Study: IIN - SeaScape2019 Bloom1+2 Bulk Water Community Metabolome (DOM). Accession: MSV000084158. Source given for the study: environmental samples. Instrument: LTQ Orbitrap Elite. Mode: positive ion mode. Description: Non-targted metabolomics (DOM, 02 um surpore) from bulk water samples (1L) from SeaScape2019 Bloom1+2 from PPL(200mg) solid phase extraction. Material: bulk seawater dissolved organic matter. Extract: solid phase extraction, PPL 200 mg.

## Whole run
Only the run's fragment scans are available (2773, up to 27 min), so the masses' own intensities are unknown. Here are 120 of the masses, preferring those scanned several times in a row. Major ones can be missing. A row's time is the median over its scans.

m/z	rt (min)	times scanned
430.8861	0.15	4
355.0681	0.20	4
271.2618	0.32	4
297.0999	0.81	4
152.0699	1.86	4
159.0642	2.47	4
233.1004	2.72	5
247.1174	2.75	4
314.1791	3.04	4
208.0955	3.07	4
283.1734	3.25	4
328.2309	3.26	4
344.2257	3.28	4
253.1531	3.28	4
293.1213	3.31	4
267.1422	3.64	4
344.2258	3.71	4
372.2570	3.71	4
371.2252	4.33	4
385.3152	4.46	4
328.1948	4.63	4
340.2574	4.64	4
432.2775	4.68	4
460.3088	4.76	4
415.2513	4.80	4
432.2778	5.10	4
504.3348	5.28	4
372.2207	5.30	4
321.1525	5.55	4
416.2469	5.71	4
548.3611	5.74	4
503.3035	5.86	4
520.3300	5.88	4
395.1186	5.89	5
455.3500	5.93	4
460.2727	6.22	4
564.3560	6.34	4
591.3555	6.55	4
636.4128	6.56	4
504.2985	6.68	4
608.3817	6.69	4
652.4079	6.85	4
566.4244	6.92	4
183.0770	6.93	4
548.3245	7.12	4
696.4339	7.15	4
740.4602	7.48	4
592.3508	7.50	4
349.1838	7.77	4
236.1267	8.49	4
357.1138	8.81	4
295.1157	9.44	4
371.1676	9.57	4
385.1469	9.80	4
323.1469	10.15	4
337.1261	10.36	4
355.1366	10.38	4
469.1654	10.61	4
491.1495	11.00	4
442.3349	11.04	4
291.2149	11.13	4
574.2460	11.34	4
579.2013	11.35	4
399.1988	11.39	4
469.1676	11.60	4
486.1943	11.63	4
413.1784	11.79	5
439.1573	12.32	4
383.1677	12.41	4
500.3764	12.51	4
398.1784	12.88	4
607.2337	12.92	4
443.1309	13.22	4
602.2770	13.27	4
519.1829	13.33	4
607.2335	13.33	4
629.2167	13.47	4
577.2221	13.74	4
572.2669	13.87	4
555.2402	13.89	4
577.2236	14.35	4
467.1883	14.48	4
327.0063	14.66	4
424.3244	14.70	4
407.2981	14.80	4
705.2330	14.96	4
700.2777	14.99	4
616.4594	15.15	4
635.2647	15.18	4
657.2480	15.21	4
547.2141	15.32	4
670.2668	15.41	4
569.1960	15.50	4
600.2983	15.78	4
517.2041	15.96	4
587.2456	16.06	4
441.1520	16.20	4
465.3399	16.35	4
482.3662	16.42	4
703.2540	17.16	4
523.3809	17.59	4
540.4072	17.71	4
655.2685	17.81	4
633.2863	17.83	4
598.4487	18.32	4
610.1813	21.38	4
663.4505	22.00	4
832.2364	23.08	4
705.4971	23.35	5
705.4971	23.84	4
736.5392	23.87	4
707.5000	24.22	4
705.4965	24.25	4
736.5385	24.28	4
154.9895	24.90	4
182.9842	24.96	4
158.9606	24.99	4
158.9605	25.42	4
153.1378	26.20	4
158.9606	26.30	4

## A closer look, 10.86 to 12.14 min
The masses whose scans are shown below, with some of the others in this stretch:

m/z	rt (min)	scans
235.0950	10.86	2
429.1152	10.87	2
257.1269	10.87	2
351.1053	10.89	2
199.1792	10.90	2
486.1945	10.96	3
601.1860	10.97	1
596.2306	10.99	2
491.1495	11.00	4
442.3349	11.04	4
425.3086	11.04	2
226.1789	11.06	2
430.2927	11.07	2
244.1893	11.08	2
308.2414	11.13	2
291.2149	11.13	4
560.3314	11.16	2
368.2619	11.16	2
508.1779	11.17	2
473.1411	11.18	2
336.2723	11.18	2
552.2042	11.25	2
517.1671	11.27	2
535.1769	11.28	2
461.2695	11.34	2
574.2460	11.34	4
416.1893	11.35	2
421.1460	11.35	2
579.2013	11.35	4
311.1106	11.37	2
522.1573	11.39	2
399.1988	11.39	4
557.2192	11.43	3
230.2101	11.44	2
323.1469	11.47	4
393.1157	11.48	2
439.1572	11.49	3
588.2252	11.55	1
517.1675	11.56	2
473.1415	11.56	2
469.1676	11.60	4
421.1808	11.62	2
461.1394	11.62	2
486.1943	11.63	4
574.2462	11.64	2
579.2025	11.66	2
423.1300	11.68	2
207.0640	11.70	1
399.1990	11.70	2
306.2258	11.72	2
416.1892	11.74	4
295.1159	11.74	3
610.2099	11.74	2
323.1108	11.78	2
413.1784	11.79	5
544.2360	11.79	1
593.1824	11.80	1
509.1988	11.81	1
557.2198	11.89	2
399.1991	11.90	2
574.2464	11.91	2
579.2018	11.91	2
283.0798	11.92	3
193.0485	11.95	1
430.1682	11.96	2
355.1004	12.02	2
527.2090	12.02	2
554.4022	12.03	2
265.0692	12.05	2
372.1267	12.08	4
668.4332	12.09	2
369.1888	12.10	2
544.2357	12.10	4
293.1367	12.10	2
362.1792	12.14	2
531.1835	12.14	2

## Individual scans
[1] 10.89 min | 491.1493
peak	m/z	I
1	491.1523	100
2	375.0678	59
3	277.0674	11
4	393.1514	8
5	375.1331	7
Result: Likely formula C22H28O11 ([M+Na]+, ion C22H28NaO11+).
Peak assignments: 491.1523 = C22H28NaO11+ precursor; 393.1514 = C18H26NaO8+ loss of C4H2O3; 375.0678 = C16H16NaO9+; 277.0674 = C12H14NaO6+

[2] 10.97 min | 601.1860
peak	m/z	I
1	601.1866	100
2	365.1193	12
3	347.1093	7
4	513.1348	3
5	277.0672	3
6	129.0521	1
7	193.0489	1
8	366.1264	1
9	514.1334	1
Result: Likely O=C(OCCOCCO)c1ccccc1C(=O)OCCOCCOC(=O)c1ccccc1C(=O)OCCOCCO (C28H34O13, [M+Na]+).
Structure candidates for C28H34O13 [M+Na]+, most likely first: O=C(OCCOCCO)c1ccccc1C(=O)OCCOCCOC(=O)c1ccccc1C(=O)OCCOCCO (0.72); not listed (0.28)
Peak assignments: 601.1866 = C28H34NaO13+ precursor; 513.1348 = C24H26NaO11+ loss of C4H8O2; 365.1193 = C16H22NaO8+; 347.1093 = C16H20NaO7+; 277.0672 = C12H14NaO6+; 193.0489 = C10H9O4+; 129.0521 = C4H10NaO3+

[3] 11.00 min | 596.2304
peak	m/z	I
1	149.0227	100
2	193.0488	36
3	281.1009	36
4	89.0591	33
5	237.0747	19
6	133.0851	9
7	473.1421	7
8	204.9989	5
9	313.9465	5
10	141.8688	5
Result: Appears at about the same time as scan 2, and together they fit one molecule, C28H34O13, as [M+Na]+ there and [M+NH4]+ here. That would make the ion C28H38NO13+.
Structure candidates for C28H34O13 [M+NH4]+, most likely first: O=C(OCCOCCO)c1ccccc1C(=O)OCCOCCOC(=O)c1ccccc1C(=O)OCCOCCO (0.27); not listed (0.73)
Peak assignments: 281.1009 = C14H17O6+; 237.0747 = C12H13O5+; 193.0488 = C10H9O4+; 149.0227 = C8H5O3+; 133.0851 = C6H13O3+; 89.0591 = C4H9O2+

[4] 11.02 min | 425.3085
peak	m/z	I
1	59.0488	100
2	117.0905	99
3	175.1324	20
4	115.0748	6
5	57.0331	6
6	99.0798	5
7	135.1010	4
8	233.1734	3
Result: [M+H]+, C21H44O8, CC(COC(C)COC(C)CO)OCC(C)OCC(C)OCC(C)OCC(C)O, PPG (7) [level 2].
Peak assignments: 233.1734 = C12H25O4+; 175.1324 = C9H19O3+; 117.0905 = C6H13O2+; 115.0748 = C6H11O2+; 99.0798 = C6H11O+; 59.0488 = C3H7O+; 57.0331 = C3H5O+

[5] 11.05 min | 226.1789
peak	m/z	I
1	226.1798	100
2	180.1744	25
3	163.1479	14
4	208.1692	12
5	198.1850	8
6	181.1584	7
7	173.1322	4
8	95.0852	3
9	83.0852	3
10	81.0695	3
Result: The ion is C13H24NO2+.
Peak assignments: 226.1798 = C13H24NO2+ precursor; 208.1692 = C13H22NO+ loss of H2O; 198.1850 = C12H24NO+ loss of CO; 181.1584 = C12H21O+ loss of CH3NO; 180.1744 = C12H22N+ loss of CH2O2; 173.1322 = C13H17+ loss of 2 H2O + NH3; 163.1479 = C12H19+ loss of CH5NO2; 95.0852 = C7H11+; 83.0852 = C6H11+; 81.0695 = C6H9+

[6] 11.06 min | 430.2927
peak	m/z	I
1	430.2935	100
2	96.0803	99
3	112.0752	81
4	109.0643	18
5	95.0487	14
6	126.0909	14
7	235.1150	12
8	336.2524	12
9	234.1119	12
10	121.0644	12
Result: The ion is C26H40NO4+.
Peak assignments: 430.2935 = C26H40NO4+ precursor; 336.2524 = C20H34NO3+ loss of C6H6O; 234.1119 = C13H16NO3+; 126.0909 = C7H12NO+; 121.0644 = C8H9O+; 112.0752 = C6H10NO+; 109.0643 = C7H9O+; 96.0803 = C6H10N+; 95.0487 = C6H7O+

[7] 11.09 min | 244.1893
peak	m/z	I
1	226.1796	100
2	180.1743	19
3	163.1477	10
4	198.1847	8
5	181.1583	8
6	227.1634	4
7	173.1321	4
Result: Likely formula C13H25NO3 ([M+H]+, ion C13H26NO3+).
Structure candidates for C13H25NO3 [M+H]+, most likely first: 13-amino-13-oxotridecanoic acid, NC(=O)CCCCCCCCCCCC(=O)O (in silico) (0.21); not listed (0.79)
Peak assignments: 226.1796 = C13H24NO2+ loss of H2O; 198.1847 = C12H24NO+ loss of CH2O2; 181.1583 = C12H21O+ loss of CH5NO2; 180.1743 = C12H22N+ loss of CH2O2 + H2O; 163.1477 = C12H19+

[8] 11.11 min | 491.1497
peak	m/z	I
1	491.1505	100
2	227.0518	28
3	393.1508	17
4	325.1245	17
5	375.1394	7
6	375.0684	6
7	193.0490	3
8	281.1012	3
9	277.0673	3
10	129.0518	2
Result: Likely formula C22H28O11 ([M+Na]+, ion C22H28NaO11+).
Peak assignments: 491.1505 = C22H28NaO11+ precursor; 393.1508 = C18H26NaO8+ loss of C4H2O3; 375.1394 = C18H24NaO7+; 375.0684 = C16H16NaO9+; 325.1245 = C14H22NaO7+; 281.1012 = C14H17O6+; 277.0673 = C12H14NaO6+; 227.0518 = C8H12NaO6+; 193.0490 = C10H9O4+; 129.0518 = C4H10NaO3+

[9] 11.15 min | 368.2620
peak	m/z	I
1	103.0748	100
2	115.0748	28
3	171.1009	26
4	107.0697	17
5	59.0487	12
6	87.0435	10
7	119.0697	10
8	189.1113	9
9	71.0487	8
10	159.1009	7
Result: Likely formula C17H34O7 ([M+NH4]+, ion C17H38NO7+).
Peak assignments: 189.1113 = C9H17O4+; 171.1009 = C9H15O3+; 159.1009 = C8H15O3+; 119.0697 = C5H11O3+; 115.0748 = C6H11O2+; 107.0697 = C4H11O3+; 103.0748 = C5H11O2+; 87.0435 = C4H7O2+; 71.0487 = C4H7O+; 59.0487 = C3H7O+

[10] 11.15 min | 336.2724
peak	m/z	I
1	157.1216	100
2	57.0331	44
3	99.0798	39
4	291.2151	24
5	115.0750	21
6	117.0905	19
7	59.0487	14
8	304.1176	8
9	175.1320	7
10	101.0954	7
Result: The ion is C17H38NO5+. Class: Organooxygen compounds.
Peak assignments: 291.2151 = C15H31O5+ loss of C2H7N; 175.1320 = C9H19O3+; 157.1216 = C9H17O2+; 117.0905 = C6H13O2+; 115.0750 = C6H11O2+; 101.0954 = C6H13O+; 99.0798 = C6H11O+; 59.0487 = C3H7O+; 57.0331 = C3H5O+

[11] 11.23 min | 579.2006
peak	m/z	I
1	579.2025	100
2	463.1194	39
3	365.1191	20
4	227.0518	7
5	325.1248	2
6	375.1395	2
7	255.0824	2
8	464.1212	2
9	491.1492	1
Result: Likely formula C26H36O13 ([M+Na]+, ion C26H36NaO13+).
Peak assignments: 579.2025 = C26H36NaO13+ precursor; 463.1194 = C20H24NaO11+; 375.1395 = C18H24NaO7+; 365.1191 = C16H22NaO8+; 325.1248 = C14H22NaO7+; 255.0824 = C10H16NaO6+; 227.0518 = C8H12NaO6+

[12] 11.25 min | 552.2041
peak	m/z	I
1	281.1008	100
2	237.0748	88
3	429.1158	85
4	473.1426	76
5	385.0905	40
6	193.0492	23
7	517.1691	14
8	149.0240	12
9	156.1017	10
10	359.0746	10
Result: Likely formula C26H30O12 ([M+NH4]+, ion C26H34NO12+).
Structure candidates for C26H30O12 [M+NH4]+, most likely first: O=C(OCCOCCO)c1ccc(C(=O)OCCOC(=O)c2ccc(C(=O)OCCOCCO)cc2)cc1 (in silico) (0.19); not listed (0.81)
Peak assignments: 517.1691 = C26H29O11+ loss of H2O + NH3; 473.1426 = C24H25O10+; 359.0746 = C18H15O8+; 281.1008 = C14H17O6+; 237.0748 = C12H13O5+; 193.0492 = C10H9O4+; 156.1017 = C8H14NO2+

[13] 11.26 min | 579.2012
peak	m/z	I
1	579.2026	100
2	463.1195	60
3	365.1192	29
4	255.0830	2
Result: Likely formula C26H36O13 ([M+Na]+, ion C26H36NaO13+).
Peak assignments: 579.2026 = C26H36NaO13+ precursor; 463.1195 = C20H24NaO11+; 365.1192 = C16H22NaO8+

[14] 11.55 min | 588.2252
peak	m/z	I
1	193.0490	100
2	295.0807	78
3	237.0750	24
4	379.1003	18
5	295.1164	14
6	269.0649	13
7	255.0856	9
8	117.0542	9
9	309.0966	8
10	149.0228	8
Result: Tentative composition C26H38NO14+.
Peak assignments: 379.1003 = C18H19O9+; 309.0966 = C15H17O7+; 295.1164 = C15H19O6+; 295.0807 = C14H15O7+; 269.0649 = C12H13O7+; 255.0856 = C12H15O6+; 237.0750 = C12H13O5+; 193.0490 = C10H9O4+; 149.0228 = C8H5O3+; 117.0542 = C5H9O3+

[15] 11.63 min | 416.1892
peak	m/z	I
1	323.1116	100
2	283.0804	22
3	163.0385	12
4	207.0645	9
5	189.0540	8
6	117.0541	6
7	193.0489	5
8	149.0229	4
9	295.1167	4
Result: Likely formula C19H26O9 ([M+NH4]+, ion C19H30NO9+).
Peak assignments: 323.1116 = C16H19O7+; 283.0804 = C13H15O7+; 207.0645 = C11H11O4+; 193.0489 = C10H9O4+; 189.0540 = C11H9O3+; 163.0385 = C9H7O3+; 117.0541 = C5H9O3+

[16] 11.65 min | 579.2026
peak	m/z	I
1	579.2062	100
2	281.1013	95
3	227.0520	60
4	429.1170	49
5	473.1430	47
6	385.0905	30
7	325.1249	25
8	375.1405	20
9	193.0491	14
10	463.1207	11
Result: Likely formula C26H36O13 ([M+Na]+, ion C26H36NaO13+). This scan alone may not settle the call.
Peak assignments: 579.2062 = C26H36NaO13+ precursor; 473.1430 = C24H25O10+; 463.1207 = C20H24NaO11+; 375.1405 = C18H24NaO7+; 325.1249 = C14H22NaO7+; 281.1013 = C14H17O6+; 227.0520 = C8H12NaO6+; 193.0491 = C10H9O4+

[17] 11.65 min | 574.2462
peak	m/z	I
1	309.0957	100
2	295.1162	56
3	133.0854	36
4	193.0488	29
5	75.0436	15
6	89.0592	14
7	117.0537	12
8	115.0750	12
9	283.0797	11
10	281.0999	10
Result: Appears at about the same time as scan 16, and the two masses fit one molecule, C26H36O13, as [M+Na]+ there and [M+NH4]+ here. So this ion is probably C26H40NO13+.
Peak assignments: 309.0957 = C15H17O7+; 295.1162 = C15H19O6+; 283.0797 = C13H15O7+; 193.0488 = C10H9O4+; 133.0854 = C6H13O3+; 117.0537 = C5H9O3+; 115.0750 = C6H11O2+; 89.0592 = C4H9O2+; 75.0436 = C3H7O2+

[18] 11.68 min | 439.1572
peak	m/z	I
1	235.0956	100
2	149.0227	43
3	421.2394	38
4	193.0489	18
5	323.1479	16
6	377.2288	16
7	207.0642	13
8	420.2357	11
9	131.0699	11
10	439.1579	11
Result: Tentative composition C21H27O10+.
Peak assignments: 439.1579 = C21H27O10+ precursor; 323.1479 = C17H23O6+; 235.0956 = C13H15O4+; 207.0642 = C11H11O4+; 193.0489 = C10H9O4+; 149.0227 = C8H5O3+; 131.0699 = C6H11O3+

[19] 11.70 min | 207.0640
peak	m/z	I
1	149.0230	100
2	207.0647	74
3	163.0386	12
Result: The ion is C11H11O4+. May be an in-source fragment.
Peak assignments: 207.0647 = C11H11O4+ precursor; 163.0386 = C9H7O3+ loss of C2H4O; 149.0230 = C8H5O3+ loss of C3H6O

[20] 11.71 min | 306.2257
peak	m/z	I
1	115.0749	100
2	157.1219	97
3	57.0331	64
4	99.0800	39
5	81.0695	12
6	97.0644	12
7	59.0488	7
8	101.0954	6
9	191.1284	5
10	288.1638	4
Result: Likely formula C15H28O5 ([M+NH4]+, ion C15H32NO5+).
Structure candidates for C15H28O5 [M+NH4]+, most likely first: C=CCOCC(C)OCC(C)OCC(C)OCC1CO1 (in silico) (0.09); C=CCOC(C)COC(C)COC(C)COCC1CO1 (0.04); not listed (0.87)
Peak assignments: 157.1219 = C9H17O2+; 115.0749 = C6H11O2+; 101.0954 = C6H13O+; 99.0800 = C6H11O+; 97.0644 = C6H9O+; 81.0695 = C6H9+; 59.0488 = C3H7O+; 57.0331 = C3H5O+

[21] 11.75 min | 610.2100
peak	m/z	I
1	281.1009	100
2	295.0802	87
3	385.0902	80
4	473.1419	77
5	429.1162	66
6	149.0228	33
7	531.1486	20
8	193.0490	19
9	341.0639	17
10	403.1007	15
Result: Likely formula C28H32O14 ([M+NH4]+, ion C28H36NO14+).
Peak assignments: 531.1486 = C26H27O12+; 473.1419 = C24H25O10+; 429.1162 = C22H21O9+; 403.1007 = C20H19O9+; 385.0902 = C20H17O8+; 341.0639 = C18H13O7+; 295.0802 = C14H15O7+; 281.1009 = C14H17O6+; 193.0490 = C10H9O4+; 149.0228 = C8H5O3+

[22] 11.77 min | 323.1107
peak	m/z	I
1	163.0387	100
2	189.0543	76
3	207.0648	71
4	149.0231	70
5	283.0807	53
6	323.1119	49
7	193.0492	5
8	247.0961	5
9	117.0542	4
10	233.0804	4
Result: Tentative composition C16H19O7+.
Peak assignments: 323.1119 = C16H19O7+ precursor; 283.0807 = C13H15O7+ loss of C3H4; 247.0961 = C14H15O4+ loss of C2H4O3; 207.0648 = C11H11O4+; 193.0492 = C10H9O4+; 189.0543 = C11H9O3+; 163.0387 = C9H7O3+; 149.0231 = C8H5O3+; 117.0542 = C5H9O3+

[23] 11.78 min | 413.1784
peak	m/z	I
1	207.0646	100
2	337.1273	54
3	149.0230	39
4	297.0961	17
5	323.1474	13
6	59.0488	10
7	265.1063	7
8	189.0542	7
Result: Likely formula C20H28O9 ([M+H]+, ion C20H29O9+).
Peak assignments: 337.1273 = C17H21O7+ loss of C3H8O2; 323.1474 = C17H23O6+ loss of C3H6O3; 297.0961 = C14H17O7+; 265.1063 = C14H17O5+; 207.0646 = C11H11O4+; 189.0542 = C11H9O3+; 149.0230 = C8H5O3+; 59.0488 = C3H7O+

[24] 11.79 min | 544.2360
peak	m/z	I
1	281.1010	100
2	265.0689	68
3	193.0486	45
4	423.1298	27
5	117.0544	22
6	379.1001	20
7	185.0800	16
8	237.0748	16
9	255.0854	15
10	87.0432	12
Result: Likely formula C25H34O12 ([M+NH4]+, ion C25H38NO12+).
Peak assignments: 281.1010 = C14H17O6+; 265.0689 = C13H13O6+; 255.0854 = C12H15O6+; 237.0748 = C12H13O5+; 193.0486 = C10H9O4+; 185.0800 = C9H13O4+; 117.0544 = C5H9O3+; 87.0432 = C4H7O2+

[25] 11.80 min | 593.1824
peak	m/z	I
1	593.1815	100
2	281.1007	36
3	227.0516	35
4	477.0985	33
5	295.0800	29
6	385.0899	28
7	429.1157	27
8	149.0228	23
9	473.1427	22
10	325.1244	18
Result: Comes out with scan 21, and the two masses fit one molecule, C28H32O14, as [M+NH4]+ there and [M+H]+ here. So this ion is probably C28H33O14+.
Peak assignments: 593.1815 = C28H33O14+ precursor; 473.1427 = C24H25O10+; 429.1157 = C22H21O9+; 385.0899 = C20H17O8+; 295.0800 = C14H15O7+; 281.1007 = C14H17O6+; 149.0228 = C8H5O3+

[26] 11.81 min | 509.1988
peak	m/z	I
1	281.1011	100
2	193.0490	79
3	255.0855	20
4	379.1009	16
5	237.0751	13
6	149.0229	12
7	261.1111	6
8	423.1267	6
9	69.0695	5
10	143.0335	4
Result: Elutes with scan 24, and together they fit one molecule, C25H34O12, as [M+NH4]+ there and [M+H-H2O]+ here. So this ion is probably C25H33O11+.
Peak assignments: 423.1267 = C20H23O10+ loss of C5H10O; 379.1009 = C18H19O9+; 281.1011 = C14H17O6+; 261.1111 = C15H17O4+; 255.0855 = C12H15O6+; 237.0751 = C12H13O5+; 193.0490 = C10H9O4+; 149.0229 = C8H5O3+; 69.0695 = C5H9+

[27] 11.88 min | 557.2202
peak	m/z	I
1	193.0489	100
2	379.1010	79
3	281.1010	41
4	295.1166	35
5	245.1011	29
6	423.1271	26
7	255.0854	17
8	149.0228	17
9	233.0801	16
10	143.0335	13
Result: Tentative composition C26H37O13+.
Peak assignments: 423.1271 = C20H23O10+; 379.1010 = C18H19O9+; 295.1166 = C15H19O6+; 281.1010 = C14H17O6+; 255.0854 = C12H15O6+; 245.1011 = C11H17O6+; 233.0801 = C13H13O4+; 193.0489 = C10H9O4+; 149.0228 = C8H5O3+; 143.0335 = C6H7O4+

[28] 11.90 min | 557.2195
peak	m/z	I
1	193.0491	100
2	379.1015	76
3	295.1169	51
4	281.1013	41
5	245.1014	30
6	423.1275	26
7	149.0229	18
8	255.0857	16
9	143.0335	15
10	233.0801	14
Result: Tentative composition C26H37O13+.
Peak assignments: 423.1275 = C20H23O10+; 379.1015 = C18H19O9+; 295.1169 = C15H19O6+; 281.1013 = C14H17O6+; 255.0857 = C12H15O6+; 245.1014 = C11H17O6+; 233.0801 = C13H13O4+; 193.0491 = C10H9O4+; 149.0229 = C8H5O3+; 143.0335 = C6H7O4+

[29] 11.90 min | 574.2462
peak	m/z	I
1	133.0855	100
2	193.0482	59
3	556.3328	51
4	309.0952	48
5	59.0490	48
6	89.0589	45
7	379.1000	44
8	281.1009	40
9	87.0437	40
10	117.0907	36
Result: Likely formula C26H36O13 ([M+NH4]+, ion C26H40NO13+). This ion alone may not settle the call.
Peak assignments: 309.0952 = C15H17O7+; 281.1009 = C14H17O6+; 193.0482 = C10H9O4+; 133.0855 = C6H13O3+; 117.0907 = C6H13O2+; 89.0589 = C4H9O2+; 87.0437 = C4H7O2+; 59.0490 = C3H7O+

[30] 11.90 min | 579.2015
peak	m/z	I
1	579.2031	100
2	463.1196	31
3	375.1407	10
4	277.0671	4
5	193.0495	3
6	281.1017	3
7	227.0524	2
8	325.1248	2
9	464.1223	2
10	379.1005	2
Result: Appears at about the same time as scan 29, and together they fit one molecule, C26H36O13, as [M+NH4]+ there and [M+Na]+ here. That would make the ion C26H36NaO13+.
Peak assignments: 579.2031 = C26H36NaO13+ precursor; 463.1196 = C20H24NaO11+; 379.1005 = C18H19O9+; 375.1407 = C18H24NaO7+; 325.1248 = C14H22NaO7+; 281.1017 = C14H17O6+; 277.0671 = C12H14NaO6+; 227.0524 = C8H12NaO6+; 193.0495 = C10H9O4+

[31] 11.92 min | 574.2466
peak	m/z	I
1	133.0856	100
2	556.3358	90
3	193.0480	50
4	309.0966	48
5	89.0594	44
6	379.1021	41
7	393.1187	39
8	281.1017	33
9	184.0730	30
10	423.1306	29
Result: Likely formula C26H36O13 ([M+NH4]+, ion C26H40NO13+). This ion alone may not settle the call.
Peak assignments: 309.0966 = C15H17O7+; 281.1017 = C14H17O6+; 193.0480 = C10H9O4+; 133.0856 = C6H13O3+; 89.0594 = C4H9O2+

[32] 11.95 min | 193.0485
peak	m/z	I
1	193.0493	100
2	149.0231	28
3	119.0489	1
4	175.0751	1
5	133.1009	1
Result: The ion is C10H9O4+.
Structure candidates, most likely first: 4-[(2-hydroxyethoxy)carbonyl]benzoic acid, O=C(O)c1ccc(C(=O)OCCO)cc1 as [M+H-H2O]+ (0.14); 3,4-dihydro-2,5-benzodioxocine-1,6-dione, O=C1OCCOC(=O)c2ccccc21 as [M+H]+ (0.09); 3,6-dioxabicyclo[6.3.1]dodeca-1(12),8,10-triene-2,7-dione, O=C1OCCOC(=O)c2cccc1c2 as [M+H]+ (0.07); 3,6-dioxabicyclo[6.2.2]dodeca-1(10),8,11-triene-2,7-dione, O=C1OCCOC(=O)c2ccc1cc2 as [M+H]+ (0.05); not listed (0.65)
Peak assignments: 193.0493 = C10H9O4+ precursor; 149.0231 = C8H5O3+ loss of C2H4O; 119.0489 = C8H7O+ loss of C2H2O3

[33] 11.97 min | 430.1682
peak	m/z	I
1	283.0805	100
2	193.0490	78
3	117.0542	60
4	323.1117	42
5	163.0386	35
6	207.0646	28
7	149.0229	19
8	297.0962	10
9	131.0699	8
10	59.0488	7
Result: Likely formula C19H24O10 ([M+NH4]+, ion C19H28NO10+).
Peak assignments: 323.1117 = C16H19O7+; 297.0962 = C14H17O7+; 283.0805 = C13H15O7+; 207.0646 = C11H11O4+; 193.0490 = C10H9O4+; 163.0386 = C9H7O3+; 149.0229 = C8H5O3+; 131.0699 = C6H11O3+; 117.0542 = C5H9O3+; 59.0488 = C3H7O+

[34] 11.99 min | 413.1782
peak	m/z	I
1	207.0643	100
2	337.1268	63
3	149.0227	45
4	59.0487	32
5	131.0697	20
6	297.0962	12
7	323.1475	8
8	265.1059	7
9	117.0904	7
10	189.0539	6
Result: Likely formula C20H28O9 ([M+H]+, ion C20H29O9+). Class: Benzene and substituted derivatives.
Peak assignments: 337.1268 = C17H21O7+ loss of C3H8O2; 323.1475 = C17H23O6+ loss of C3H6O3; 297.0962 = C14H17O7+; 265.1059 = C14H17O5+; 207.0643 = C11H11O4+; 189.0539 = C11H9O3+; 149.0227 = C8H5O3+; 131.0697 = C6H11O3+; 117.0904 = C6H13O2+; 59.0487 = C3H7O+

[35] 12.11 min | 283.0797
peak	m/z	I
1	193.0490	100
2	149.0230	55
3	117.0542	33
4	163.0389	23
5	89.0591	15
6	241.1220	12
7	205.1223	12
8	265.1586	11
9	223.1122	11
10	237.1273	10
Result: Likely formula C13H14O7 ([M+H]+, ion C13H15O7+).
Peak assignments: 193.0490 = C10H9O4+ loss of C3H6O3; 163.0389 = C9H7O3+; 149.0230 = C8H5O3+; 117.0542 = C5H9O3+; 89.0591 = C4H9O2+

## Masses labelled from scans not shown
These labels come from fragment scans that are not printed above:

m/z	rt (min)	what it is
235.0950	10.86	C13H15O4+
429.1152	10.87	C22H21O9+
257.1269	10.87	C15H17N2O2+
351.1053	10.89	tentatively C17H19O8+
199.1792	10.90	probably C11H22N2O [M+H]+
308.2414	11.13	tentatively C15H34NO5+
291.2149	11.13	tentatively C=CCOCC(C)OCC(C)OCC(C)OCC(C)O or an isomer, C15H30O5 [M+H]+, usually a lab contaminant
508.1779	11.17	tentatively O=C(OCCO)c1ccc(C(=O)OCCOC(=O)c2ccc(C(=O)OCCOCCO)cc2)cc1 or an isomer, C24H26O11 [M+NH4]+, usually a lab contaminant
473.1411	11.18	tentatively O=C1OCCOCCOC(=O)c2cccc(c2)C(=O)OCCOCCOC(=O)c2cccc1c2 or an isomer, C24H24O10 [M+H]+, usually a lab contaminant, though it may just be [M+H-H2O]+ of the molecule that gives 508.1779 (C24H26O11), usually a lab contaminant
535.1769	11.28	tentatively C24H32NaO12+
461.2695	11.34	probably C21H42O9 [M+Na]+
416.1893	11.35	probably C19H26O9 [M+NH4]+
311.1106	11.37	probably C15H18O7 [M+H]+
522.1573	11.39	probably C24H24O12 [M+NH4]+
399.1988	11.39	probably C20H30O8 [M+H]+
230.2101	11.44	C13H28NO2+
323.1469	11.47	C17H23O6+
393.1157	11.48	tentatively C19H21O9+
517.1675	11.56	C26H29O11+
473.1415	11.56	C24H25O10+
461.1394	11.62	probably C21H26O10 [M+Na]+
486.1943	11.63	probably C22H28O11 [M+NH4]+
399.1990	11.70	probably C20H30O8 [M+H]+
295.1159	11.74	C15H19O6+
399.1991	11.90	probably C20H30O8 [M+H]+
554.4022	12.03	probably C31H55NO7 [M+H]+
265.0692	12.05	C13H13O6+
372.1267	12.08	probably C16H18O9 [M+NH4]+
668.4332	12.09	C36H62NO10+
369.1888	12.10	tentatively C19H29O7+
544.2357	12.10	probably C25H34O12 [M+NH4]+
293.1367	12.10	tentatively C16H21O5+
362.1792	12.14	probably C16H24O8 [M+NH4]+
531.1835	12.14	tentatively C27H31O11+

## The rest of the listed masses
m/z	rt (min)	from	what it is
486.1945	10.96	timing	probably [M+NH4]+ of the molecule that gives 491.1495 (C22H28O11)
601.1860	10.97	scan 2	likely O=C(OCCOCCO)c1ccccc1C(=O)OCCOCCOC(=O)c1ccccc1C(=O)OCCOCCO, C28H34O13 [M+Na]+, usually a lab contaminant
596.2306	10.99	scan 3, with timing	probably [M+NH4]+ of the molecule that gives 601.1860 (C28H34O13), usually a lab contaminant
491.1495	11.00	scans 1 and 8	probably C22H28O11 [M+Na]+
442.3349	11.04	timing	probably [M+NH4]+ of the molecule that gives 425.3086 (putatively PPG (7)), usually a lab contaminant
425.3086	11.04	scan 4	putatively PPG (7), C21H44O8 [M+H]+, usually a lab contaminant
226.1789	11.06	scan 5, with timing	probably [M+H-H2O]+ of the molecule that gives 244.1893 (C13H25NO3)
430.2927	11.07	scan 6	C26H40NO4+
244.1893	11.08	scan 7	probably C13H25NO3 [M+H]+
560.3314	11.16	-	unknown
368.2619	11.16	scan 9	probably C17H34O7 [M+NH4]+
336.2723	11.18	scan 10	C17H38NO5+
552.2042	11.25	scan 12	probably C26H30O12 [M+NH4]+
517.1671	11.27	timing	probably [M+H-H2O]+ of the molecule that gives 552.2042 (C26H30O12)
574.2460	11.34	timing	probably [M+NH4]+ of the molecule that gives 579.2013 (C26H36O13)
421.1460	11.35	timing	probably [M+Na]+ of the molecule that gives 416.1893 (C19H26O9)
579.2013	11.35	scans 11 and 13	probably C26H36O13 [M+Na]+
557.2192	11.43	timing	probably [M+H]+ of the molecule that gives 579.2013 (C26H36O13)
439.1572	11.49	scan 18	tentatively C21H27O10+
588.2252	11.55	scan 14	tentatively C26H38NO14+
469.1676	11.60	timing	probably [M+H]+ of the molecule that gives 486.1943 (C22H28O11)
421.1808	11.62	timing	probably [M+Na]+ of the molecule that gives 399.1990 (C20H30O8)
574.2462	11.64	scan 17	probably C26H36O13 [M+NH4]+
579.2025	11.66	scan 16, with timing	probably [M+Na]+ of the molecule that gives 574.2462 (C26H36O13)
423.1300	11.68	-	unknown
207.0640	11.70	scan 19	C11H11O4+
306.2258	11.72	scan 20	probably C15H28O5 [M+NH4]+
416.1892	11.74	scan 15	probably C19H26O9 [M+NH4]+
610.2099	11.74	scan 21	probably C28H32O14 [M+NH4]+
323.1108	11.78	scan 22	tentatively C16H19O7+
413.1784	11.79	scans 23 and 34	probably C20H28O9 [M+H]+
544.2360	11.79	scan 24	probably C25H34O12 [M+NH4]+
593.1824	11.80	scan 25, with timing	probably [M+H]+ of the molecule that gives 610.2099 (C28H32O14)
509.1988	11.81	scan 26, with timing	probably [M+H-H2O]+ of the molecule that gives 544.2360 (C25H34O12)
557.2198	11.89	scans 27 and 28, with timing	probably [M+H]+ of the molecule that gives 574.2464 (C26H36O13)
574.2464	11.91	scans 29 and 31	probably C26H36O13 [M+NH4]+
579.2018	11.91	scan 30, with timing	probably [M+Na]+ of the molecule that gives 574.2464 (C26H36O13)
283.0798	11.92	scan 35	probably C13H14O7 [M+H]+
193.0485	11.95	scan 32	C10H9O4+
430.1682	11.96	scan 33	probably C19H24O10 [M+NH4]+
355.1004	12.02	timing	probably [M+H]+ of the molecule that gives 372.1267 (C16H18O9)
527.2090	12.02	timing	probably [M+H]+ of the molecule that gives 544.2357 (C25H34O12)

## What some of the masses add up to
- At 10.97 min, 2 masses probably come from one molecule, likely O=C(OCCOCCO)c1ccccc1C(=O)OCCOCCOC(=O)c1ccccc1C(=O)OCCOCCO (C28H34O13), usually a lab contaminant: 601.1860 [M+Na]+ and 596.2306 [M+NH4]+.
- At 11.00 min, 2 masses probably come from one molecule, C22H28O11: 491.1495 [M+Na]+ and 486.1945 [M+NH4]+.
- At 11.04 min, 2 masses probably come from one molecule, putatively PPG (7) (C21H44O8), usually a lab contaminant: 425.3086 [M+H]+ and 442.3349 [M+NH4]+.
- At 11.08 min, 2 masses probably come from one molecule, C13H25NO3: 244.1893 [M+H]+ and 226.1789 [M+H-H2O]+.
- At 11.25 min, 2 masses probably come from one molecule, C26H30O12: 552.2042 [M+NH4]+ and 517.1671 [M+H-H2O]+.
- At 11.35 min, 2 masses probably come from one molecule, C19H26O9: 416.1893 [M+NH4]+ and 421.1460 [M+Na]+.
- At 11.35 min, 3 masses probably come from one molecule, C26H36O13: 579.2013 [M+Na]+, 557.2192 [M+H]+ and 574.2460 [M+NH4]+.
- At 11.63 min, 2 masses probably come from one molecule, C22H28O11: 486.1943 [M+NH4]+ and 469.1676 [M+H]+.
- At 11.64 min, 2 masses probably come from one molecule, C26H36O13: 574.2462 [M+NH4]+ and 579.2025 [M+Na]+.
- At 11.70 min, 2 masses probably come from one molecule, C20H30O8: 399.1990 [M+H]+ and 421.1808 [M+Na]+.
- At 11.74 min, 2 masses probably come from one molecule, C28H32O14: 610.2099 [M+NH4]+ and 593.1824 [M+H]+.
- At 11.79 min, 2 masses probably come from one molecule, C25H34O12: 544.2360 [M+NH4]+ and 509.1988 [M+H-H2O]+.
- At 11.91 min, 3 masses probably come from one molecule, C26H36O13: 574.2464 [M+NH4]+, 557.2198 [M+H]+ and 579.2018 [M+Na]+.
- At 12.08 min, 2 masses probably come from one molecule, C16H18O9: 372.1267 [M+NH4]+ and 355.1004 [M+H]+.
- At 12.10 min, 2 masses probably come from one molecule, C25H34O12: 544.2357 [M+NH4]+ and 527.2090 [M+H]+.